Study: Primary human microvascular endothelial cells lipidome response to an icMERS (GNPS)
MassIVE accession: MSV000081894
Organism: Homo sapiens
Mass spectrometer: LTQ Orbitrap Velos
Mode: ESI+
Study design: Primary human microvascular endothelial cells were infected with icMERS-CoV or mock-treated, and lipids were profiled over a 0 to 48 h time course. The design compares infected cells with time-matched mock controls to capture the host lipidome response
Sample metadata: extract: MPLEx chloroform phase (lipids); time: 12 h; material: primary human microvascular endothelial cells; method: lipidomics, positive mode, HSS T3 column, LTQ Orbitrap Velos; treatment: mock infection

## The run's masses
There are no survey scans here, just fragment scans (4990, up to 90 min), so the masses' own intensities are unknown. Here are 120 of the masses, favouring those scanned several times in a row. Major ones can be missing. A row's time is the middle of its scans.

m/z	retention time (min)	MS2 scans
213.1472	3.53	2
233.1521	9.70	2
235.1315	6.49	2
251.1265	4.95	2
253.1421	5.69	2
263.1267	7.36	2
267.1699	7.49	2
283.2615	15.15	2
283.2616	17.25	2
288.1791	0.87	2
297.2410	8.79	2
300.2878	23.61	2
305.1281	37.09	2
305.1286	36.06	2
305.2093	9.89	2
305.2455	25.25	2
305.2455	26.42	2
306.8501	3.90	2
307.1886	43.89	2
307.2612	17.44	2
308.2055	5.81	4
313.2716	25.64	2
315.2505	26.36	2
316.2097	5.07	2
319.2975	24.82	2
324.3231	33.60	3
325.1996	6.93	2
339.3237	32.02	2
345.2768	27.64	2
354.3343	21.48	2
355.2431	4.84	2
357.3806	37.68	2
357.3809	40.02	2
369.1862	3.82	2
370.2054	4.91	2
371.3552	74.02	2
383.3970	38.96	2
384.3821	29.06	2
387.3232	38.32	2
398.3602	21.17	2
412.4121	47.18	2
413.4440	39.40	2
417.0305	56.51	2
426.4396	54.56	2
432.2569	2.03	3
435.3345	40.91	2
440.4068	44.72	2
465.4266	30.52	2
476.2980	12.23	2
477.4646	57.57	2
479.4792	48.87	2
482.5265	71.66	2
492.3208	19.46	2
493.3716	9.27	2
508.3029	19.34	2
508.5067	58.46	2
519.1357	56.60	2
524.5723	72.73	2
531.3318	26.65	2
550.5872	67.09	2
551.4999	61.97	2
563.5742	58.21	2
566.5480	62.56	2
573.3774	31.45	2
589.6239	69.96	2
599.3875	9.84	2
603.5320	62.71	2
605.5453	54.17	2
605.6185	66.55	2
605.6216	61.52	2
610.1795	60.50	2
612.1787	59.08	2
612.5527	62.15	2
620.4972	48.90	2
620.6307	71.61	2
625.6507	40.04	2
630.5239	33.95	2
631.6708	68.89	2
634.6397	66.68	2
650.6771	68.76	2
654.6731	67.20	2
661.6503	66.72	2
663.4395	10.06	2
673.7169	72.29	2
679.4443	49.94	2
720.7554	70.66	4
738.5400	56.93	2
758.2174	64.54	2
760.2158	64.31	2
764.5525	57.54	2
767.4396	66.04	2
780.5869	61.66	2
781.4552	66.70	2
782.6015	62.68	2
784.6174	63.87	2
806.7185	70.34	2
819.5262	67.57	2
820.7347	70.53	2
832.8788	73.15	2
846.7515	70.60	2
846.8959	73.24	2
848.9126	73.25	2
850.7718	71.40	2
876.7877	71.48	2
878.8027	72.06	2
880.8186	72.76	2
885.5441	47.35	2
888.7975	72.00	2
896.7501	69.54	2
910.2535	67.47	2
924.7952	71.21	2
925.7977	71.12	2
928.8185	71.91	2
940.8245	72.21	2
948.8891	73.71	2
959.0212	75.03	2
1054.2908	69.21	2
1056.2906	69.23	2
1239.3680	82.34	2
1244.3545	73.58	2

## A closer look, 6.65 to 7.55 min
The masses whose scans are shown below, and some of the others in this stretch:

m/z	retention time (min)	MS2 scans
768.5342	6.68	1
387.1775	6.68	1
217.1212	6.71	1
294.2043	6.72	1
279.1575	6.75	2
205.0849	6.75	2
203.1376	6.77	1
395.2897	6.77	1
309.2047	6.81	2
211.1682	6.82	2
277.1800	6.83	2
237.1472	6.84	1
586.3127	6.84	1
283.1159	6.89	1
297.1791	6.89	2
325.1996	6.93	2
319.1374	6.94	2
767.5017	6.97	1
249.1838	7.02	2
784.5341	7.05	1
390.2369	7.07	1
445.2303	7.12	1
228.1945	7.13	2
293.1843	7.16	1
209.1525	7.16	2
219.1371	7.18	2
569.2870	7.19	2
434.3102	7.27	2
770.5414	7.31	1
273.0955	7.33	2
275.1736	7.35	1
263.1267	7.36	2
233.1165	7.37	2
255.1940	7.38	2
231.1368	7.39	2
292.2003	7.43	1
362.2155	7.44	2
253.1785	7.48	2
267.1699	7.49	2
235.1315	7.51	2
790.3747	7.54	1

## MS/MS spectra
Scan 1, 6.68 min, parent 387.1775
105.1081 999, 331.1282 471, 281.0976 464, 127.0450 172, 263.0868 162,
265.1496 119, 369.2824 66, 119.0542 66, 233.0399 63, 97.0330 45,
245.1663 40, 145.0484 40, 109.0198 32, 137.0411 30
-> Ion formula probably C22H27O6+. A better scan would help confirm this. Much of the strong signal is not assigned to this ion.

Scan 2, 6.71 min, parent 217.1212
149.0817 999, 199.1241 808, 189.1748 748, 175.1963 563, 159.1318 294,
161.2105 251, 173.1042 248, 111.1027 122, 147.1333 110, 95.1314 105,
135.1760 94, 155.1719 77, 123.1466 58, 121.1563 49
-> Ion formula probably C14H17O2+. A better scan would help confirm this. Much of the strong signal is not assigned to this ion.

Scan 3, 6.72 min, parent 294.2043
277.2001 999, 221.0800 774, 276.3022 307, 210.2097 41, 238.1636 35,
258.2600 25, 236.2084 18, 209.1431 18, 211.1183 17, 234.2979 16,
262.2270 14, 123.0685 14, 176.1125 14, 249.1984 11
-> Ion formula probably C17H28NO3+. A better scan would help confirm this. Much of the strong signal is not assigned to this ion.

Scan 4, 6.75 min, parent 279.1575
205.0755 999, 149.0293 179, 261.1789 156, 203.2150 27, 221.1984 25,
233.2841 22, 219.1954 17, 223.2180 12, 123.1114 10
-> Composition C16H23O4+; not identified further. A better scan would help confirm this. Much of the strong signal is not assigned to this ion.

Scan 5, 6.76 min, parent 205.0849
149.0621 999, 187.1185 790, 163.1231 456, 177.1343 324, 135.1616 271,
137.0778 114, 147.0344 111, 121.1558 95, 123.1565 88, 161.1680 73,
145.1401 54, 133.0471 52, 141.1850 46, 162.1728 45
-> Ion formula probably C12H13O3+. A better scan would help confirm this. Much of the strong signal is not assigned to this ion.

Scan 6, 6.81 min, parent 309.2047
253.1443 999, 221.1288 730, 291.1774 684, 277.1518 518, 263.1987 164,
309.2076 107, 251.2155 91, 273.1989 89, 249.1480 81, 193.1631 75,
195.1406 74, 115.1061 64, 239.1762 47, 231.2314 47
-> Composition C18H29O4+; not identified further. A better scan would help confirm this. Much of the strong signal is not assigned to this ion.

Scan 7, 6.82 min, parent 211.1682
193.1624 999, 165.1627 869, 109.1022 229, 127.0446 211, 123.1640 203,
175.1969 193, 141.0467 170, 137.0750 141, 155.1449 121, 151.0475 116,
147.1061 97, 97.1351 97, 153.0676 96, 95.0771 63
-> Composition C13H23O2+; not identified further. Much of the strong signal is not assigned to this ion.

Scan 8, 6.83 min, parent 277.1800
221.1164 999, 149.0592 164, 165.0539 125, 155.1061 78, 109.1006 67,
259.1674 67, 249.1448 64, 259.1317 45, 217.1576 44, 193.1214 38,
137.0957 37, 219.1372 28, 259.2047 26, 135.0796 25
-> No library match. Formula: undetermined. By mass alone: 155.1061 C9H15O2+, 109.1006 C8H13+.

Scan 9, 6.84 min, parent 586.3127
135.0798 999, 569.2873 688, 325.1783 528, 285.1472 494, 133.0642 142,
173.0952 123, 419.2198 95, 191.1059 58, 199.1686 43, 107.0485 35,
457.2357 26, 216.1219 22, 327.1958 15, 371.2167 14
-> Tentatively CC(C)(c1ccc(O)cc1)c1ccc(OCC(O)COc2ccc(C(C)(C)c3ccc(OCC4CO4)cc3)cc2)cc1 or a related isomer (C36H40O6, [M+NH4]+). Estimated probability 0.50.
Chance of each structure for C36H40O6 [M+NH4]+:
CC(C)(c1ccc(O)cc1)c1ccc(OCC(O)COc2ccc(C(C)(C)c3ccc(OCC4CO4)cc3)cc2)cc1, p=39%
CC1(C)c2ccc(cc2)OCC(O)COc2ccc(cc2)C(C)(C)c2ccc(cc2)OCC(O)COc2ccc1cc2, p=32%
none of these, p=29%
Peak assignments:
133.0642: C9H9O+
135.0798: C9H11O+
173.0952: C12H13O+
191.1059: C12H15O2+
199.1686: C12H23O2+
285.1472: C18H21O3+
325.1783: C21H25O3+
419.2198: C27H31O4+
569.2873: C36H41O6+

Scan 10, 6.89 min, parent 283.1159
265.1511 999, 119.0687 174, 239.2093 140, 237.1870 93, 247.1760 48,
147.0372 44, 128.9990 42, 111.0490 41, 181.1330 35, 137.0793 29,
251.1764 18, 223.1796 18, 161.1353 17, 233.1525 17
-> Ion formula probably C14H19O6+. A better scan would help confirm this. Much of the strong signal is not assigned to this ion.

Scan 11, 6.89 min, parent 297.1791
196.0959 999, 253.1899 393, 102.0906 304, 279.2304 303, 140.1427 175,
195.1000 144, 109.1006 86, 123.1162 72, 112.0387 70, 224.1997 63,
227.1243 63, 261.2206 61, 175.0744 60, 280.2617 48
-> C15H25N2O4+; most likely C15H24N2O4 as [M+H]+. No structure assigned. A better scan would help confirm this. Estimated probability 0.71.
Peak assignments:
102.0906: C5H12NO+
109.1006: C8H13+
112.0387: C5H6NO2+
123.1162: C9H15+
140.1427: C9H18N+
195.1000: C11H15O3+
196.0959: C10H14NO3+
253.1899: C14H25N2O2+

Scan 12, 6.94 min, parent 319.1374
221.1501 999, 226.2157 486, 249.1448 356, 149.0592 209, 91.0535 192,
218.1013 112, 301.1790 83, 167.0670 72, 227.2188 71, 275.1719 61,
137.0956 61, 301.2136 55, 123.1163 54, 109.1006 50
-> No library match. Formula: undetermined. By mass alone: 137.0956 C9H13O+, 123.1163 C9H15+, 91.0535 C7H7+. Often a marker: 91.0535 (benzyl or tropylium); isomers are possible.

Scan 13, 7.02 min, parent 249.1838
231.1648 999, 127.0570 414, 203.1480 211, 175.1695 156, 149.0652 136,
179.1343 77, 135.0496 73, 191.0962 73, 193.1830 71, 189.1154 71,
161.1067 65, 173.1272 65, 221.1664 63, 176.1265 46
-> Composition C16H25O2+; not identified further. A better scan would help confirm this. Much of the strong signal is not assigned to this ion.

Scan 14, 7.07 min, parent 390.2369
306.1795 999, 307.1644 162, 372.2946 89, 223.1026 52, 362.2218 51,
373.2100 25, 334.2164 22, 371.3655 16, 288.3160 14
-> C21H32N3O4+; most likely C21H31N3O4 as [M+H]+. No structure assigned. Estimated probability 0.74.
Peak assignments:
306.1795: C16H24N3O3+
307.1644: C16H23N2O4+

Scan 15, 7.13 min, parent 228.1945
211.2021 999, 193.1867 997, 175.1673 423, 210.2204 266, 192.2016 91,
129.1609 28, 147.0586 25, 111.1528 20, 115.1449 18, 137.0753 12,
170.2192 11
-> Composition C13H26NO2+; not identified further. A better scan would help confirm this. Much of the strong signal is not assigned to this ion.

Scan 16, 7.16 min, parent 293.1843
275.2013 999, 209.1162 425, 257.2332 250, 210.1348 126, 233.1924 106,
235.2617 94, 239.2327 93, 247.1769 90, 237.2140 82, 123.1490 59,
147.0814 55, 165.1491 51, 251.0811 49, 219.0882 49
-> Ion formula probably C16H25N2O3+.

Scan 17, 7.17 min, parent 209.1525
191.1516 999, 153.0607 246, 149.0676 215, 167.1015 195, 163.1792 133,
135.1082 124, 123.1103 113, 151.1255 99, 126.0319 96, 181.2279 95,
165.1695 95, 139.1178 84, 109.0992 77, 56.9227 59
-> Composition C13H21O2+; not identified further. A better scan would help confirm this. Much of the strong signal is not assigned to this ion.

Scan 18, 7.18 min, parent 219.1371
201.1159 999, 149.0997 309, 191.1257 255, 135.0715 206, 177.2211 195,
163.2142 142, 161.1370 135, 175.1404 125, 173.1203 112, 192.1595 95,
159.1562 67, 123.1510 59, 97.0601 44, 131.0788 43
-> Composition C14H19O2+; not identified further. A better scan would help confirm this. Much of the strong signal is not assigned to this ion.

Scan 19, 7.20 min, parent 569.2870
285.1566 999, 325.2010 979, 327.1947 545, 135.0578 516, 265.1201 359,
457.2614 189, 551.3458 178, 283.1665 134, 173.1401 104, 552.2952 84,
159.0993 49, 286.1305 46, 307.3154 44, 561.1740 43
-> Ion formula probably C36H41O6+. A better scan would help confirm this.

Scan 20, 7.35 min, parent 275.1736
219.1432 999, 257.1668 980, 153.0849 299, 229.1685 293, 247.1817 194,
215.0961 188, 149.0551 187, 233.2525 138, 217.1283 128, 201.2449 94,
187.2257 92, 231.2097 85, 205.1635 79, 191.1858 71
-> Ion formula probably C16H23N2O2+. A better scan would help confirm this.

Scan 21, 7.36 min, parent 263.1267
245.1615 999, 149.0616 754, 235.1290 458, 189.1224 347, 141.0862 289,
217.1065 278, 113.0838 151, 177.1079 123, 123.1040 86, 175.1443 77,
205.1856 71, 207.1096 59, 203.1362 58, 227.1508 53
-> Composition C15H19O4+; not identified further. A better scan would help confirm this. Much of the strong signal is not assigned to this ion.

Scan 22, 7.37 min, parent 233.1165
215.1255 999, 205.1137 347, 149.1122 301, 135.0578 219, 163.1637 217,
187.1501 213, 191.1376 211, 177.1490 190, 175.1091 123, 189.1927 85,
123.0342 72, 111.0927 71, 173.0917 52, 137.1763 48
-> Composition C14H17O3+; not identified further. A better scan would help confirm this. Much of the strong signal is not assigned to this ion.

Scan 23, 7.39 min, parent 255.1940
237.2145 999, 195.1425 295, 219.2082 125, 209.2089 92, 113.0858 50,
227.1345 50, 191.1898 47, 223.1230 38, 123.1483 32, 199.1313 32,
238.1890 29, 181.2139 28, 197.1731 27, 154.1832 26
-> Composition C15H27O3+; not identified further. A better scan would help confirm this. Much of the strong signal is not assigned to this ion.

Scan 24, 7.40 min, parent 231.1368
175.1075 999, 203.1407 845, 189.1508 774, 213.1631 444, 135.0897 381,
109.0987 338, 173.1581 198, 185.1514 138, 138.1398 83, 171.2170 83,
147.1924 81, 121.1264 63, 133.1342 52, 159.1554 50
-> Composition C15H19O2+; not identified further. A better scan would help confirm this. Much of the strong signal is not assigned to this ion.

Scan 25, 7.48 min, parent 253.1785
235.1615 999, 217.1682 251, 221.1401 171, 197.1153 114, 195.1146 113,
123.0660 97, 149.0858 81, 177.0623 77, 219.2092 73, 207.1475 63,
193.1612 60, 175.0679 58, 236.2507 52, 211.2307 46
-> Composition C15H25O3+; not identified further. A better scan would help confirm this. Much of the strong signal is not assigned to this ion.

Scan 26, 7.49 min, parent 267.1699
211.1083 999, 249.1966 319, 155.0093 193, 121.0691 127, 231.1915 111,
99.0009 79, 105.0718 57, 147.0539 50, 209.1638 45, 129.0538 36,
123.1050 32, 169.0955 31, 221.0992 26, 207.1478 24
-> Tentatively Tributyl phosphate, CCCCOP(=O)(OCCCC)OCCCC (C12H27O4P, [M+H]+). Estimated probability 0.58.
Chance of each structure for C12H27O4P [M+H]+:
Tributyl phosphate, CCCCOP(=O)(OCCCC)OCCCC, p=58%
Triisobutyl phosphate, CC(C)COP(=O)(OCC(C)C)OCC(C)C, p=6%
none of these, p=36%
Peak assignments:
211.1083: C8H20O4P+

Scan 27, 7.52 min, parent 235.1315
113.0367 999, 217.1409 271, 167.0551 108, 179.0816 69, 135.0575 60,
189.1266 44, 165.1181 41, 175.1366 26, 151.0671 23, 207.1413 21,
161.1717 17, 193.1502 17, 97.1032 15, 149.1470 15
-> Composition C14H19O3+; not identified further. A better scan would help confirm this. Much of the strong signal is not assigned to this ion.

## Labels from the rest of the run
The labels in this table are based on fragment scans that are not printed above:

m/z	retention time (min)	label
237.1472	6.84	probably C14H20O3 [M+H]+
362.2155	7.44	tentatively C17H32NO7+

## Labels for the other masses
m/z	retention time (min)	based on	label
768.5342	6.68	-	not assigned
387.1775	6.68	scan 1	tentatively C22H27O6+ (the spectrum may be mixed)
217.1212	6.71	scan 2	tentatively C14H17O2+ (the spectrum may be mixed)
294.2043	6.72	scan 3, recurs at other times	tentatively C17H28NO3+ (the spectrum may be mixed) (perhaps background, or a peak's tail)
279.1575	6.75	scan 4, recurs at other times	probably C16H23O4+ (the spectrum may be mixed) (perhaps background, or a peak's tail)
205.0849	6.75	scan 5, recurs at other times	tentatively C12H13O3+ (the spectrum may be mixed) (perhaps background, or a peak's tail)
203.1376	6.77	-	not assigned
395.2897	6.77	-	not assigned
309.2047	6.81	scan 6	probably C18H29O4+ (the spectrum may be mixed)
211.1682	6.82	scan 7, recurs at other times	probably C13H23O2+ (the spectrum may be mixed) (perhaps background, or a peak's tail)
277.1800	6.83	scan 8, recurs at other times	not assigned (perhaps background, or a peak's tail)
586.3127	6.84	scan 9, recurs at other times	tentatively CC(C)(c1ccc(O)cc1)c1ccc(OCC(O)COc2ccc(C(C)(C)c3ccc(OCC4CO4)cc3)cc2)cc1 or an isomer, C36H40O6 [M+NH4]+, usually a lab contaminant (perhaps background, or a peak's tail)
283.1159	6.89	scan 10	tentatively C14H19O6+ (the spectrum may be mixed)
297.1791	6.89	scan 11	probably C15H24N2O4 [M+H]+
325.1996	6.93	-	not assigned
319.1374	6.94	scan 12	not assigned
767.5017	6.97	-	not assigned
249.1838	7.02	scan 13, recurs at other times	probably C16H25O2+ (the spectrum may be mixed) (perhaps background, or a peak's tail)
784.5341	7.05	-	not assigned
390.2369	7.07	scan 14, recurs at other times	probably C21H31N3O4 [M+H]+ (perhaps background, or a peak's tail)
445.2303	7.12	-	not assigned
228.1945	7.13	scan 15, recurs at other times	probably C13H26NO2+ (the spectrum may be mixed) (perhaps background, or a peak's tail)
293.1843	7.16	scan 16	tentatively C16H25N2O3+
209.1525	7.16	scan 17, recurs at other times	probably C13H21O2+ (the spectrum may be mixed) (perhaps background, or a peak's tail)
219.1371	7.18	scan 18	probably C14H19O2+ (the spectrum may be mixed)
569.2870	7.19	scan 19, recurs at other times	tentatively C36H41O6+ (perhaps background, or a peak's tail)
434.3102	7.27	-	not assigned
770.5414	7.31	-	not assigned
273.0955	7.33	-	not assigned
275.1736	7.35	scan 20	tentatively C16H23N2O2+
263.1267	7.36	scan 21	probably C15H19O4+ (the spectrum may be mixed)
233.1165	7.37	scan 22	probably C14H17O3+ (the spectrum may be mixed)
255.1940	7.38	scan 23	probably C15H27O3+ (the spectrum may be mixed)
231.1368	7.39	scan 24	probably C15H19O2+ (the spectrum may be mixed)
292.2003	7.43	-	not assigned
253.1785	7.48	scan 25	probably C15H25O3+ (the spectrum may be mixed)
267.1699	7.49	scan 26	tentatively Tributyl phosphate, C12H27O4P [M+H]+, usually a lab contaminant
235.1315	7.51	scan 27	probably C14H19O3+ (the spectrum may be mixed)
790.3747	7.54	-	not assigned